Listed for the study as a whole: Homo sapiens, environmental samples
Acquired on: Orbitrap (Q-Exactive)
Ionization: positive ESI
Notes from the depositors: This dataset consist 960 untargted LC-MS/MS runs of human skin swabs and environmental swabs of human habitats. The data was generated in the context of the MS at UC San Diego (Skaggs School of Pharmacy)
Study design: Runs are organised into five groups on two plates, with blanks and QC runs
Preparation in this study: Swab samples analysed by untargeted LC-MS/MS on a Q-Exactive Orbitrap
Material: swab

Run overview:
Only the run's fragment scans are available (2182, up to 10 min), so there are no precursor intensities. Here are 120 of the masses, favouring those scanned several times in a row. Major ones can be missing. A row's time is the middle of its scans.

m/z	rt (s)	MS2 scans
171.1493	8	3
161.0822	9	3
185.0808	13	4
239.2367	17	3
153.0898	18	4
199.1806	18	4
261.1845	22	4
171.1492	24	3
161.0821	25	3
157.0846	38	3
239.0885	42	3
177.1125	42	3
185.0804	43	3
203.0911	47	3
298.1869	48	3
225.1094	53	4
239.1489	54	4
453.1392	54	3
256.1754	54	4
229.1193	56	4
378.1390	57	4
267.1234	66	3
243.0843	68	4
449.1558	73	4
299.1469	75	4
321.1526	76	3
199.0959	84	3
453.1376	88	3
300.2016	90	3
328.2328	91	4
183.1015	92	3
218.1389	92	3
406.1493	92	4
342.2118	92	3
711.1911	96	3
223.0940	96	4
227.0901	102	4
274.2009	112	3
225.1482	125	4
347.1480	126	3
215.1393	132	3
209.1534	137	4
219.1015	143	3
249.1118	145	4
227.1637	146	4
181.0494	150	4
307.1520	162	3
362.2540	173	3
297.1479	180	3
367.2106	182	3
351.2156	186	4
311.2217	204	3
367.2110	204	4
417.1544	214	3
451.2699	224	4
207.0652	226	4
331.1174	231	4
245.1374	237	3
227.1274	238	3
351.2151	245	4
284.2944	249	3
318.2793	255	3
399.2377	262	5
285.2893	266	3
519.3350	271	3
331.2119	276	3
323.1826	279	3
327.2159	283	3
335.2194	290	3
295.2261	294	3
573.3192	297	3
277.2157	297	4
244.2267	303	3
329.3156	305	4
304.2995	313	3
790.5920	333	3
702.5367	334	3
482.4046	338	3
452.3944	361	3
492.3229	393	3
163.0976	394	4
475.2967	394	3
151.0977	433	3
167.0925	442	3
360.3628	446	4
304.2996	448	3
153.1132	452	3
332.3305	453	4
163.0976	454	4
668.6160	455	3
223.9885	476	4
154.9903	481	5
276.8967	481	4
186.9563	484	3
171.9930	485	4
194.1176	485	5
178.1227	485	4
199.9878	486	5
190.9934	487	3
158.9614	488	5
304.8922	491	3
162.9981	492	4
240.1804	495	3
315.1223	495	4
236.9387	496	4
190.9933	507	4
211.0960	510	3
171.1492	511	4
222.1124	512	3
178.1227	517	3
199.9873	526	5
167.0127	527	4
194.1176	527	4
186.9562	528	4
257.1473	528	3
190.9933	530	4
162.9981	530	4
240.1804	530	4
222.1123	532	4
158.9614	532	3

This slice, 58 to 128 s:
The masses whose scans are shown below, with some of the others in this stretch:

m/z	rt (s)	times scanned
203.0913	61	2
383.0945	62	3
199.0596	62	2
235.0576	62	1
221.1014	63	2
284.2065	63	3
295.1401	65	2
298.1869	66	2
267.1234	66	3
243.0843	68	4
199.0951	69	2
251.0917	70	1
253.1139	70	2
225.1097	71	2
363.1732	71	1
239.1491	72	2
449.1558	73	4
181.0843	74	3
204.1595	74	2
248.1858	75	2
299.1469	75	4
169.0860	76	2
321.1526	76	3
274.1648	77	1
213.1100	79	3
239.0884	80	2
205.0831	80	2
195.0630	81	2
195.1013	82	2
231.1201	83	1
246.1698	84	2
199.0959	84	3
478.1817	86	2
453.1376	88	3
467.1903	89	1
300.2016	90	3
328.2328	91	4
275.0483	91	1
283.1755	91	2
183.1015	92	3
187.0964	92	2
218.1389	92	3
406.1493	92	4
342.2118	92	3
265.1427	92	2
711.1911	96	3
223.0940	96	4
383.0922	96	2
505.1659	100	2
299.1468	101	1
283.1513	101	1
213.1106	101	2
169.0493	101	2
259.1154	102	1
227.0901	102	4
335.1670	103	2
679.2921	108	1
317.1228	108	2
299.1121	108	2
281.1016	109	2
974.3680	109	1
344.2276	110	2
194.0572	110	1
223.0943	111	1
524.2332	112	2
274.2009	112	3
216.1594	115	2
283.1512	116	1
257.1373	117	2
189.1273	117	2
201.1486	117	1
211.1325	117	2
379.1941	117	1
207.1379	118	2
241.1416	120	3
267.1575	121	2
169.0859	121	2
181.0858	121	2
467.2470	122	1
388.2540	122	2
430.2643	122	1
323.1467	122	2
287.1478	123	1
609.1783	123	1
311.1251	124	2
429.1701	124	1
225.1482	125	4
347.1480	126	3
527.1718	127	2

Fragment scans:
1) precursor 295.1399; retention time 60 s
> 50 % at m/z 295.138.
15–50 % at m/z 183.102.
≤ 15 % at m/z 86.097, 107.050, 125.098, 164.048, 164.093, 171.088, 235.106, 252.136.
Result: Mass differences fit HNCO to 252.136. By mass alone: 171.088 C6H11N4O2+, 86.097 C5H12N+. Often a marker: 86.097 (leucine or isoleucine immonium); isomers are possible. No confident formula. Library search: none.

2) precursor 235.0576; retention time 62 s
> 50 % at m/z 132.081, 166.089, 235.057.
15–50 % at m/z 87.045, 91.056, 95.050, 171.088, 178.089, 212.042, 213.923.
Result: By mass alone: 171.088 C6H11N4O2+, 87.045 C4H7O2+. No confident formula. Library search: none.

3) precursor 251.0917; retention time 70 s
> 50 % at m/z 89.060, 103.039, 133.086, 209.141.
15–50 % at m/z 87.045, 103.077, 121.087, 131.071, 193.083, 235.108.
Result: Best ion formula, uncertain: C13H15O5+.

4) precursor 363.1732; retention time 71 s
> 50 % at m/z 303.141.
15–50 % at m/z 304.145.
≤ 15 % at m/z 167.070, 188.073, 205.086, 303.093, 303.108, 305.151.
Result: Formula candidates: C19H27N2O3S+ 0.23. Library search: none.

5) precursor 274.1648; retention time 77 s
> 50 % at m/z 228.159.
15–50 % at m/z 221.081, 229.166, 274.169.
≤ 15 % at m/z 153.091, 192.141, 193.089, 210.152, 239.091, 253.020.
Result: Mass differences fit CH2O2 to 228.159. Formula candidates: C13H24NO5+ 0.27. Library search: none.

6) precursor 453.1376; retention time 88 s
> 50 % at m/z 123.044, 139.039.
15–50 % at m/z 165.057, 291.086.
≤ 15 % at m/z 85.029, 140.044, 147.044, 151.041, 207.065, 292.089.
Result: [M+H]+ of C21H24O11; a weak lead is Catechin 7-O-glucopyranoside, OCC1OC(Oc2cc(O)c3c(c2)OC(c2ccc(O)c(O)c2)C(O)C3)C(O)C(O)C1O or something close to it. Class: Flavonoids.
Annotated peaks: 85.029: C4H5O2+ | 123.044: C7H7O2+ | 139.039: C7H7O3+ | 147.044: C9H7O2+ | 207.065: C11H11O4+ | 291.086: C15H15O6+ (C6H10O5 lost)

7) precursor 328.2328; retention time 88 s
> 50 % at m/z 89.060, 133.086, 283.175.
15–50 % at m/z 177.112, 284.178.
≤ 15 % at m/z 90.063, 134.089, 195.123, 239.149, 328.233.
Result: [M+NH4]+ of C14H30O7; best candidate, uncertain: CCOCCOCCOCCOCCOCCOCCO. Class: Organooxygen compounds.
Candidates for C14H30O7 [M+NH4]+, with the chance of each: CCOCCOCCOCCOCCOCCOCCO, p=0.62 | something else, p=0.38
Annotated peaks: 89.060: C4H9O2+ | 133.086: C6H13O3+ | 177.112: C8H17O4+ | 195.123: C8H19O5+ (C6H15NO2 lost) | 239.149: C10H23O6+ (C4H11NO lost) | 283.175: C12H27O7+ (C2H7N lost) | 328.233: C14H34NO7+ precursor

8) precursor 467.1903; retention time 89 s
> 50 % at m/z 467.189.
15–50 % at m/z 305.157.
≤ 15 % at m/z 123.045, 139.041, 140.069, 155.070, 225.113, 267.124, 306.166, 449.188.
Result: Best ion formula, uncertain: C21H32NaO10+. This scan alone may not settle the call.
Annotated peaks: 123.045: C7H7O2+ | 155.070: C8H11O3+ | 225.113: C12H17O4+ | 267.124: C14H19O5+ | 305.157: C12H26NaO7+ (C9H6O3 lost) | 467.189: C21H32NaO10+ precursor

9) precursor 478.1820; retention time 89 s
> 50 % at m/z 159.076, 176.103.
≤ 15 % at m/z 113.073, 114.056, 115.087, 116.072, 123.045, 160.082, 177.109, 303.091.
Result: By mass alone: 159.076 C6H11N2O3+, 115.087 C5H11N2O+. No confident formula. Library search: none.

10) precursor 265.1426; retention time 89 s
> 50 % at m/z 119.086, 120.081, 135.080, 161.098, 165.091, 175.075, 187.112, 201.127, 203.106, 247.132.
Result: Mass differences fit H2O to 247.132, CH2O2 + H2O to 201.127, C6H10O4 to 119.086. Formula candidates: C15H21O4+ 0.79. Assuming C15H21O4+: fragment formulas: 247.132 C15H19O3+, 203.106 C13H15O2+, 201.127 C14H17O+, 187.112 C13H15O+, 175.075 C11H11O2+, 165.091 C10H13O2+, 135.080 C9H11O+, 119.086 C9H11+. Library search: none. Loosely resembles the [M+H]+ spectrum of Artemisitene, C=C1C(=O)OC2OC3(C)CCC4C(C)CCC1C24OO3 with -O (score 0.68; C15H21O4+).

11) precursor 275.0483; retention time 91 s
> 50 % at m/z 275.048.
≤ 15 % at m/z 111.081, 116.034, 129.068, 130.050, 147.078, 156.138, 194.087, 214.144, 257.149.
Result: Best ion formula, uncertain: C13H11N2O3S+. This scan alone may not settle the call.

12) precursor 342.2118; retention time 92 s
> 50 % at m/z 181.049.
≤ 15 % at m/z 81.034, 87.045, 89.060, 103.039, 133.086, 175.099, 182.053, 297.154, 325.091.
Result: Best ion formula, uncertain: C14H32NO8+.
Annotated peaks: 81.034: C5H5O+ | 87.045: C4H7O2+ | 89.060: C4H9O2+ | 103.039: C4H7O3+ | 133.086: C6H13O3+ | 181.049: C9H9O4+ | 297.154: C12H25O8+ (C2H7N lost)

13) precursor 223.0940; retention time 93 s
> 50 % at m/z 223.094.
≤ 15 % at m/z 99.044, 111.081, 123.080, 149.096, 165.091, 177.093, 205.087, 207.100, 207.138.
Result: Best ion formula, uncertain: C10H16NaO4+.

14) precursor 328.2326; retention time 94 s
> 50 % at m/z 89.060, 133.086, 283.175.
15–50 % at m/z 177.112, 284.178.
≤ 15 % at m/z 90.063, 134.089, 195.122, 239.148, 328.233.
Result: [M+NH4]+ of C14H30O7; best candidate, uncertain: CCOCCOCCOCCOCCOCCOCCO. Class: Organooxygen compounds.
Candidates for C14H30O7 [M+NH4]+, with the chance of each: CCOCCOCCOCCOCCOCCOCCO, p=0.62 | something else, p=0.38
Annotated peaks: 89.060: C4H9O2+ | 133.086: C6H13O3+ | 177.112: C8H17O4+ | 195.122: C8H19O5+ (C6H15NO2 lost) | 239.148: C10H23O6+ (C4H11NO lost) | 283.175: C12H27O7+ (C2H7N lost) | 328.233: C14H34NO7+ precursor

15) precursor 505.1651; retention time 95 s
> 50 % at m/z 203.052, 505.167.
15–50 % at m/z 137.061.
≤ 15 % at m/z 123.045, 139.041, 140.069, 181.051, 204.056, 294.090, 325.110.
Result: No confident formula. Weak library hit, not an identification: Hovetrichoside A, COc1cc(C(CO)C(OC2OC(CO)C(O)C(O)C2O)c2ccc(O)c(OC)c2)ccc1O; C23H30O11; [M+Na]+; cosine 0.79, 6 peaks.

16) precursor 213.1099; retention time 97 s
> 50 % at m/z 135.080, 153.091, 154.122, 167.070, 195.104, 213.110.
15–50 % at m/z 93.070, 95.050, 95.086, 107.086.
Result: Best ion formula, uncertain: C9H18NaO4+. This spectrum alone may not be enough to confirm it.
Annotated peaks: 93.070: C7H9+ | 95.050: C6H7O+ | 95.086: C7H11+ | 107.086: C8H11+ | 135.080: C9H11O+ | 153.091: C9H13O2+ | 213.110: C9H18NaO4+ precursor

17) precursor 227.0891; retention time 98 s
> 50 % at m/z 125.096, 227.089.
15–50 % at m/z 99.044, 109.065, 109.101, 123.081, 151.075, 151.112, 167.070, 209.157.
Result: Likely formula C9H16O5 ([M+Na]+, ion C9H16NaO5+). This ion alone may not settle the call.
Annotated peaks: 99.044: C5H7O2+ (C4H9NaO3 lost) | 109.065: C7H9O+ | 109.101: C8H13+ (CH3NaO5 lost) | 151.075: C9H11O2+ | 167.070: C9H11O3+ | 227.089: C9H16NaO5+ precursor

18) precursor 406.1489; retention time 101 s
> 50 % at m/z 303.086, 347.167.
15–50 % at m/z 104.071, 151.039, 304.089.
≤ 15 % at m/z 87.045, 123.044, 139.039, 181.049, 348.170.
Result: Likely formula C20H23NO8 ([M+H]+, ion C20H24NO8+).
Candidates for C20H23NO8 [M+H]+, with the chance of each: O=C(O)CCCNCc1c(O)cc(O)c2c1OC(c1ccc(O)c(O)c1)C(O)C2 (in silico), p=0.14 | something else, p=0.86
Annotated peaks: 87.045: C4H7O2+ | 104.071: C4H10NO2+ | 123.044: C7H7O2+ | 139.039: C7H7O3+ | 151.039: C8H7O3+ | 181.049: C9H9O4+ | 303.086: C16H15O6+ (C4H9NO2 lost)

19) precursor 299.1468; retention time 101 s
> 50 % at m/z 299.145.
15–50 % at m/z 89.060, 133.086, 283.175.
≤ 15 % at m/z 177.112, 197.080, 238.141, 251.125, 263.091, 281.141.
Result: By mass alone: 133.086 C6H13O3+, 89.060 C4H9O2+. Often a marker: 133.086 (polyethylene glycol unit), 89.060 (polyethylene glycol unit); isomers are possible. No confident formula. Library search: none.

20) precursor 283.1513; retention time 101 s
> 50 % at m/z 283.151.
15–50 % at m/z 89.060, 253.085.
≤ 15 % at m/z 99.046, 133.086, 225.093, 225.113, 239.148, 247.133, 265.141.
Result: Best ion formula, uncertain: C13H24NaO5+.

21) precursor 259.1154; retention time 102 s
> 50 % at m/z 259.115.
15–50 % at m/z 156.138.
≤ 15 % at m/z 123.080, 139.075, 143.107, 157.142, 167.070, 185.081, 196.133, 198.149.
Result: Best ion formula, uncertain: C10H20NaO6+. May be an in-source fragment.

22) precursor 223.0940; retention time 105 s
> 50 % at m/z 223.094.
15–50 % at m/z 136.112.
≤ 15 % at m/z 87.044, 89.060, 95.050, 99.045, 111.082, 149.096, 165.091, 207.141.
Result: Best ion formula, uncertain: C10H16NaO4+.
Annotated peaks: 87.044: C4H7O2+ (C6H9NaO2 lost) | 89.060: C4H9O2+ (C6H7NaO2 lost) | 95.050: C6H7O+ (C4H9NaO3 lost) | 149.096: C10H13O+ | 165.091: C10H13O2+ | 223.094: C10H16NaO4+ precursor

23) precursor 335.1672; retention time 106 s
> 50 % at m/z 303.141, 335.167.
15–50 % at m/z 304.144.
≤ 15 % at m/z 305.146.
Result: Best ion formula, uncertain: C13H28NaO8+. This ion alone may not settle the call.
Annotated peaks: 303.141: C12H24NaO7+ (CH4O lost) | 335.167: C13H28NaO8+ precursor

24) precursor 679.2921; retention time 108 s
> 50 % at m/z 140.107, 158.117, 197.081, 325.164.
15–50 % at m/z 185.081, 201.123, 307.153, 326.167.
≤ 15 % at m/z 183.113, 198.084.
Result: Formula candidates: C29H47N2O16+ 0.71. Assuming C29H47N2O16+: fragments: 325.164 C17H25O6+, 307.153 C17H23O5+, 201.123 C9H17N2O3+, 197.081 C10H13O4+, 185.081 C9H13O4+, 183.113 C9H15N2O2+, 158.117 C8H16NO2+, 140.107 C8H14NO+. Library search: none.

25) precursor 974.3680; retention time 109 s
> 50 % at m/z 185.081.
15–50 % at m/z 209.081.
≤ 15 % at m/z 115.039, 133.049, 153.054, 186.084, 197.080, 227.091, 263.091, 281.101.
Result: Best ion formula, uncertain: C40H64NO26+.
Annotated peaks: 115.039: C5H7O3+ | 133.049: C5H9O4+ | 153.054: C8H9O3+ | 185.081: C9H13O4+ | 197.080: C10H13O4+ | 209.081: C11H13O4+ | 227.091: C11H15O5+ | 263.091: C14H15O5+ | 281.101: C14H17O6+

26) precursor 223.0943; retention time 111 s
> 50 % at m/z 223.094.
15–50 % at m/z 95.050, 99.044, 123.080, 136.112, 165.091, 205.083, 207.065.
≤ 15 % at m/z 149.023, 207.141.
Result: Likely formula C10H16O4 ([M+Na]+, ion C10H16NaO4+).
Annotated peaks: 95.050: C6H7O+ (C4H9NaO3 lost) | 99.044: C5H7O2+ (C5H9NaO2 lost) | 165.091: C10H13O2+ | 205.083: C10H14NaO3+ (H2O lost) | 223.094: C10H16NaO4+ precursor

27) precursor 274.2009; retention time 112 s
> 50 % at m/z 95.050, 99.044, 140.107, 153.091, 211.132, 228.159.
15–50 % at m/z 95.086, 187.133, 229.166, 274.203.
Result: Best ion formula, uncertain: C14H28NO4+. This scan alone may not settle the call.
Annotated peaks: 95.050: C6H7O+ | 95.086: C7H11+ (C7H17NO4 lost) | 99.044: C5H7O2+ (C9H21NO2 lost) | 140.107: C8H14NO+ (C6H14O3 lost) | 187.133: C10H19O3+ (C4H9NO lost) | 211.132: C12H19O3+ | 228.159: C12H22NO3+ (C2H6O lost) | 274.203: C14H28NO4+ precursor

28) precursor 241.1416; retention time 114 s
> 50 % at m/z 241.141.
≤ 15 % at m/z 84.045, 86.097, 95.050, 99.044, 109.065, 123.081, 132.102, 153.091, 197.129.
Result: By mass alone: 132.102 C6H14NO2+, 86.097 C5H12N+. Often a marker: 86.097 (leucine or isoleucine immonium); isomers are possible. No confident formula. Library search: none.

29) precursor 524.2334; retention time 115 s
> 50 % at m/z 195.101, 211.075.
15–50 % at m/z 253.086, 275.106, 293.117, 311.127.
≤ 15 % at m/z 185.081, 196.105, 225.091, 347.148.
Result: Likely formula C22H34O13 ([M+NH4]+, ion C22H38NO13+). This scan alone may not settle the call.
Annotated peaks: 185.081: C9H13O4+ | 195.101: C11H15O3+ | 211.075: C14H11O2+ | 225.091: C15H13O2+ | 253.086: C16H13O3+ | 275.106: C19H15O2+ | 347.148: C19H23O6+

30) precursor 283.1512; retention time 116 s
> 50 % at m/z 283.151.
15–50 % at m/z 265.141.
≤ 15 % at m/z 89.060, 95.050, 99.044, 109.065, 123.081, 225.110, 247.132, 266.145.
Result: Likely formula C13H24O5 ([M+Na]+, ion C13H24NaO5+). This scan alone may not settle the call.
Annotated peaks: 89.060: C4H9O2+ (C9H15NaO3 lost) | 95.050: C6H7O+ | 99.044: C5H7O2+ (C8H17NaO3 lost) | 109.065: C7H9O+ | 225.110: C10H18NaO4+ (C3H6O lost) | 265.141: C13H22NaO4+ (H2O lost) | 283.151: C13H24NaO5+ precursor

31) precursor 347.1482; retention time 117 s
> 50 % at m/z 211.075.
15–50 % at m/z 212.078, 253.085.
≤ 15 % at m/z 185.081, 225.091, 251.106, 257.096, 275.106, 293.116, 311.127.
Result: [M+H]+ of C19H22O6; a weak lead is Oc1ccc2cc1-c1cc(ccc1O)CC(O)C(O)CC(O)C(O)C2 or something close to it.
Candidates for C19H22O6 [M+H]+, with the chance of each: Oc1ccc2cc1-c1cc(ccc1O)CC(O)C(O)CC(O)C(O)C2, p=0.35 | Oc1ccc2cc1-c1cc(ccc1O)CC(O)C(O)C(O)CC(O)C2, p=0.11 | something else, p=0.54
Annotated peaks: 185.081: C9H13O4+ (C10H10O2 lost) | 211.075: C14H11O2+ (C5H12O4 lost) | 225.091: C15H13O2+ (C4H10O4 lost) | 251.106: C17H15O2+ | 253.085: C16H13O3+ | 257.096: C19H13O+ | 275.106: C19H15O2+ | 293.116: C19H17O3+ (3 H2O lost) | 311.127: C19H19O4+ (2 H2O lost)

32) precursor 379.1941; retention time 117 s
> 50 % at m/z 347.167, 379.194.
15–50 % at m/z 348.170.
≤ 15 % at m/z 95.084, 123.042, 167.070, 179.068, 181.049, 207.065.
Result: Best ion formula, uncertain: C22H24FN4O+.
Annotated peaks: 347.167: C21H20FN4+ (CH4O lost) | 379.194: C22H24FN4O+ precursor

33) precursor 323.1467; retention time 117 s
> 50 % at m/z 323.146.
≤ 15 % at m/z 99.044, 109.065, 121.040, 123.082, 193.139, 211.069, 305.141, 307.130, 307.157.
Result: By mass alone: 109.065 C7H9O+, 99.044 C5H7O2+. No confident formula. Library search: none.

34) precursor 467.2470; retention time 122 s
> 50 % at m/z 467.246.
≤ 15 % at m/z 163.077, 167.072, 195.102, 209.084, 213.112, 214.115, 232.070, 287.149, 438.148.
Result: Best ion formula, uncertain: C19H40NaO11+. This ion alone may not settle the call.

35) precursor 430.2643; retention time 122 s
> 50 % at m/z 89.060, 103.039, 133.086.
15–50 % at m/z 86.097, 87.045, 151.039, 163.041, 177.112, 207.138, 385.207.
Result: Likely formula C18H36O10 ([M+NH4]+, ion C18H40NO10+).
Candidates for C18H36O10 [M+NH4]+, with the chance of each: CCOC(=O)COCCOCCOCCOCCOCCOCCOCCO, p=0.35 | COC(=O)CCOCCOCCOCCOCCOCCOCCOCCO, p=0.13 | something else, p=0.52
Annotated peaks: 87.045: C4H7O2+ | 89.060: C4H9O2+ | 103.039: C4H7O3+ | 133.086: C6H13O3+ | 151.039: C8H7O3+ | 177.112: C8H17O4+ | 207.138: C13H19O2+ | 385.207: C16H33O10+ (C2H7N lost)

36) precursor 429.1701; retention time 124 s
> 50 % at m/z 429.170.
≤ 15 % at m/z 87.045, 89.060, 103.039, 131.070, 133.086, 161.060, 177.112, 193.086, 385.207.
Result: By mass alone: 133.086 C6H13O3+, 131.070 C6H11O3+, 103.039 C4H7O3+, 89.060 C4H9O2+, 87.045 C4H7O2+. Often a marker: 133.086 (polyethylene glycol unit), 89.060 (polyethylene glycol unit); isomers are possible. No confident formula. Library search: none.

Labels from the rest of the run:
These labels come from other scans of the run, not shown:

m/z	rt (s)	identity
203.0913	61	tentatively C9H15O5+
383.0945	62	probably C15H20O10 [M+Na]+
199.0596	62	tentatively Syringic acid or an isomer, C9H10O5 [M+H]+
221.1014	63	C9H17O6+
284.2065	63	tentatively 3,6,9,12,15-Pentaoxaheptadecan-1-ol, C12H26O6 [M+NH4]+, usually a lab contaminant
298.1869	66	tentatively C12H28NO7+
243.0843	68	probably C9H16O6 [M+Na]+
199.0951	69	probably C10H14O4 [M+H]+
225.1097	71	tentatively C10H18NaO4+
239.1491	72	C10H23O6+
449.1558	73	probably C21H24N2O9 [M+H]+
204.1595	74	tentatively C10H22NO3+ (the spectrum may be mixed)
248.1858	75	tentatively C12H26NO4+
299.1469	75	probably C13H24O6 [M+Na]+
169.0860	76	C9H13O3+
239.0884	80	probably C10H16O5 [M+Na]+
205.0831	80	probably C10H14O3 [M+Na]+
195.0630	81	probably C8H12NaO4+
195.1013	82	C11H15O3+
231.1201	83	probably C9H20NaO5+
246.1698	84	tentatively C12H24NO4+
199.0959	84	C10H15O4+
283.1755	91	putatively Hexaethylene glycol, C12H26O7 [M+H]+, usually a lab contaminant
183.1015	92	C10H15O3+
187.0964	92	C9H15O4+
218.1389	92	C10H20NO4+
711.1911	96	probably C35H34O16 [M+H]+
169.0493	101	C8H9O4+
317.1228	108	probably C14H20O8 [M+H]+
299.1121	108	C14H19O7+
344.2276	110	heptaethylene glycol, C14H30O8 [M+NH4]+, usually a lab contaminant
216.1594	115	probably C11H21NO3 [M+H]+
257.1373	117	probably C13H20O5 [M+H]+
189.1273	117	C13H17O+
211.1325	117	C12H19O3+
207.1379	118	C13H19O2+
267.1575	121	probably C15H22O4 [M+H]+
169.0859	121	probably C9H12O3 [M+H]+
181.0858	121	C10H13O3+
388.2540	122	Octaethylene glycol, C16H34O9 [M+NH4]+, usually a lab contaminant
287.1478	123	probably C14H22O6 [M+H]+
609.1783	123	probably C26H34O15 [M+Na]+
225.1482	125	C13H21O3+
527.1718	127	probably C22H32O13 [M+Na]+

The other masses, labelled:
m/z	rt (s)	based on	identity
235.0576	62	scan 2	unlabelled
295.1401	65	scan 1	unlabelled
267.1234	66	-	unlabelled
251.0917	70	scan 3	tentatively C13H15O5+
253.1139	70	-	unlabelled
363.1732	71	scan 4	unlabelled
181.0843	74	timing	probably [M+H-H2O]+ of the molecule that gives 199.0951 (C10H14O4)
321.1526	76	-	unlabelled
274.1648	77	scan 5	unlabelled
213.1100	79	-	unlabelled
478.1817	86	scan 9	unlabelled
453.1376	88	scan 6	tentatively Catechin 7-O-glucopyranoside or an isomer, C21H24O11 [M+H]+
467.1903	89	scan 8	tentatively C21H32NaO10+
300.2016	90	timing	probably [M+NH4]+ of the molecule that gives 283.1755 (putatively Hexaethylene glycol), usually a lab contaminant
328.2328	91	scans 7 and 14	tentatively CCOCCOCCOCCOCCOCCOCCO, C14H30O7 [M+NH4]+, usually a lab contaminant
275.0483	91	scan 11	tentatively C13H11N2O3S+
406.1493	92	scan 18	probably C20H23NO8 [M+H]+
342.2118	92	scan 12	tentatively C14H32NO8+
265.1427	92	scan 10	unlabelled
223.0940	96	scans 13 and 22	tentatively C10H16NaO4+
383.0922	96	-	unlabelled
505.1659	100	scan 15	unlabelled
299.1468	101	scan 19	unlabelled
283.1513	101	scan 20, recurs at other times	tentatively C13H24NaO5+ (perhaps background, or a peak's tail)
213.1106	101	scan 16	tentatively C9H18NaO4+
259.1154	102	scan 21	tentatively C10H20NaO6+
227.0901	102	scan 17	probably C9H16O5 [M+Na]+
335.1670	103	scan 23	tentatively C13H28NaO8+
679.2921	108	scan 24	unlabelled
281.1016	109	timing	probably [M+H-2H2O]+ of the molecule that gives 317.1228 (C14H20O8)
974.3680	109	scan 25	tentatively C40H64NO26+
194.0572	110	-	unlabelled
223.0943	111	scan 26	probably C10H16O4 [M+Na]+
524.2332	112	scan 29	probably C22H34O13 [M+NH4]+
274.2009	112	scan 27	tentatively C14H28NO4+
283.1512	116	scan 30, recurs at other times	probably C13H24O5 [M+Na]+ (perhaps background, or a peak's tail)
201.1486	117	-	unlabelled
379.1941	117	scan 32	tentatively C22H24FN4O+
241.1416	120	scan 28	unlabelled
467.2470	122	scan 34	tentatively C19H40NaO11+
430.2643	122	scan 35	probably C18H36O10 [M+NH4]+
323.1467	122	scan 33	unlabelled
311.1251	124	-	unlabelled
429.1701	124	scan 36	unlabelled
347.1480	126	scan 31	tentatively Oc1ccc2cc1-c1cc(ccc1O)CC(O)C(O)CC(O)C(O)C2 or an isomer, C19H22O6 [M+H]+

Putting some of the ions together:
- At 69 s, 2 masses probably come from one molecule, C10H14O4: 199.0951 [M+H]+ and 181.0843 [M+H-H2O]+.
- At 91 s, 2 masses probably come from one molecule, putatively Hexaethylene glycol (C12H26O7), usually a lab contaminant: 283.1755 [M+H]+ and 300.2016 [M+NH4]+.
- At 108 s, 2 masses probably come from one molecule, C14H20O8: 317.1228 [M+H]+ and 281.1016 [M+H-2H2O]+.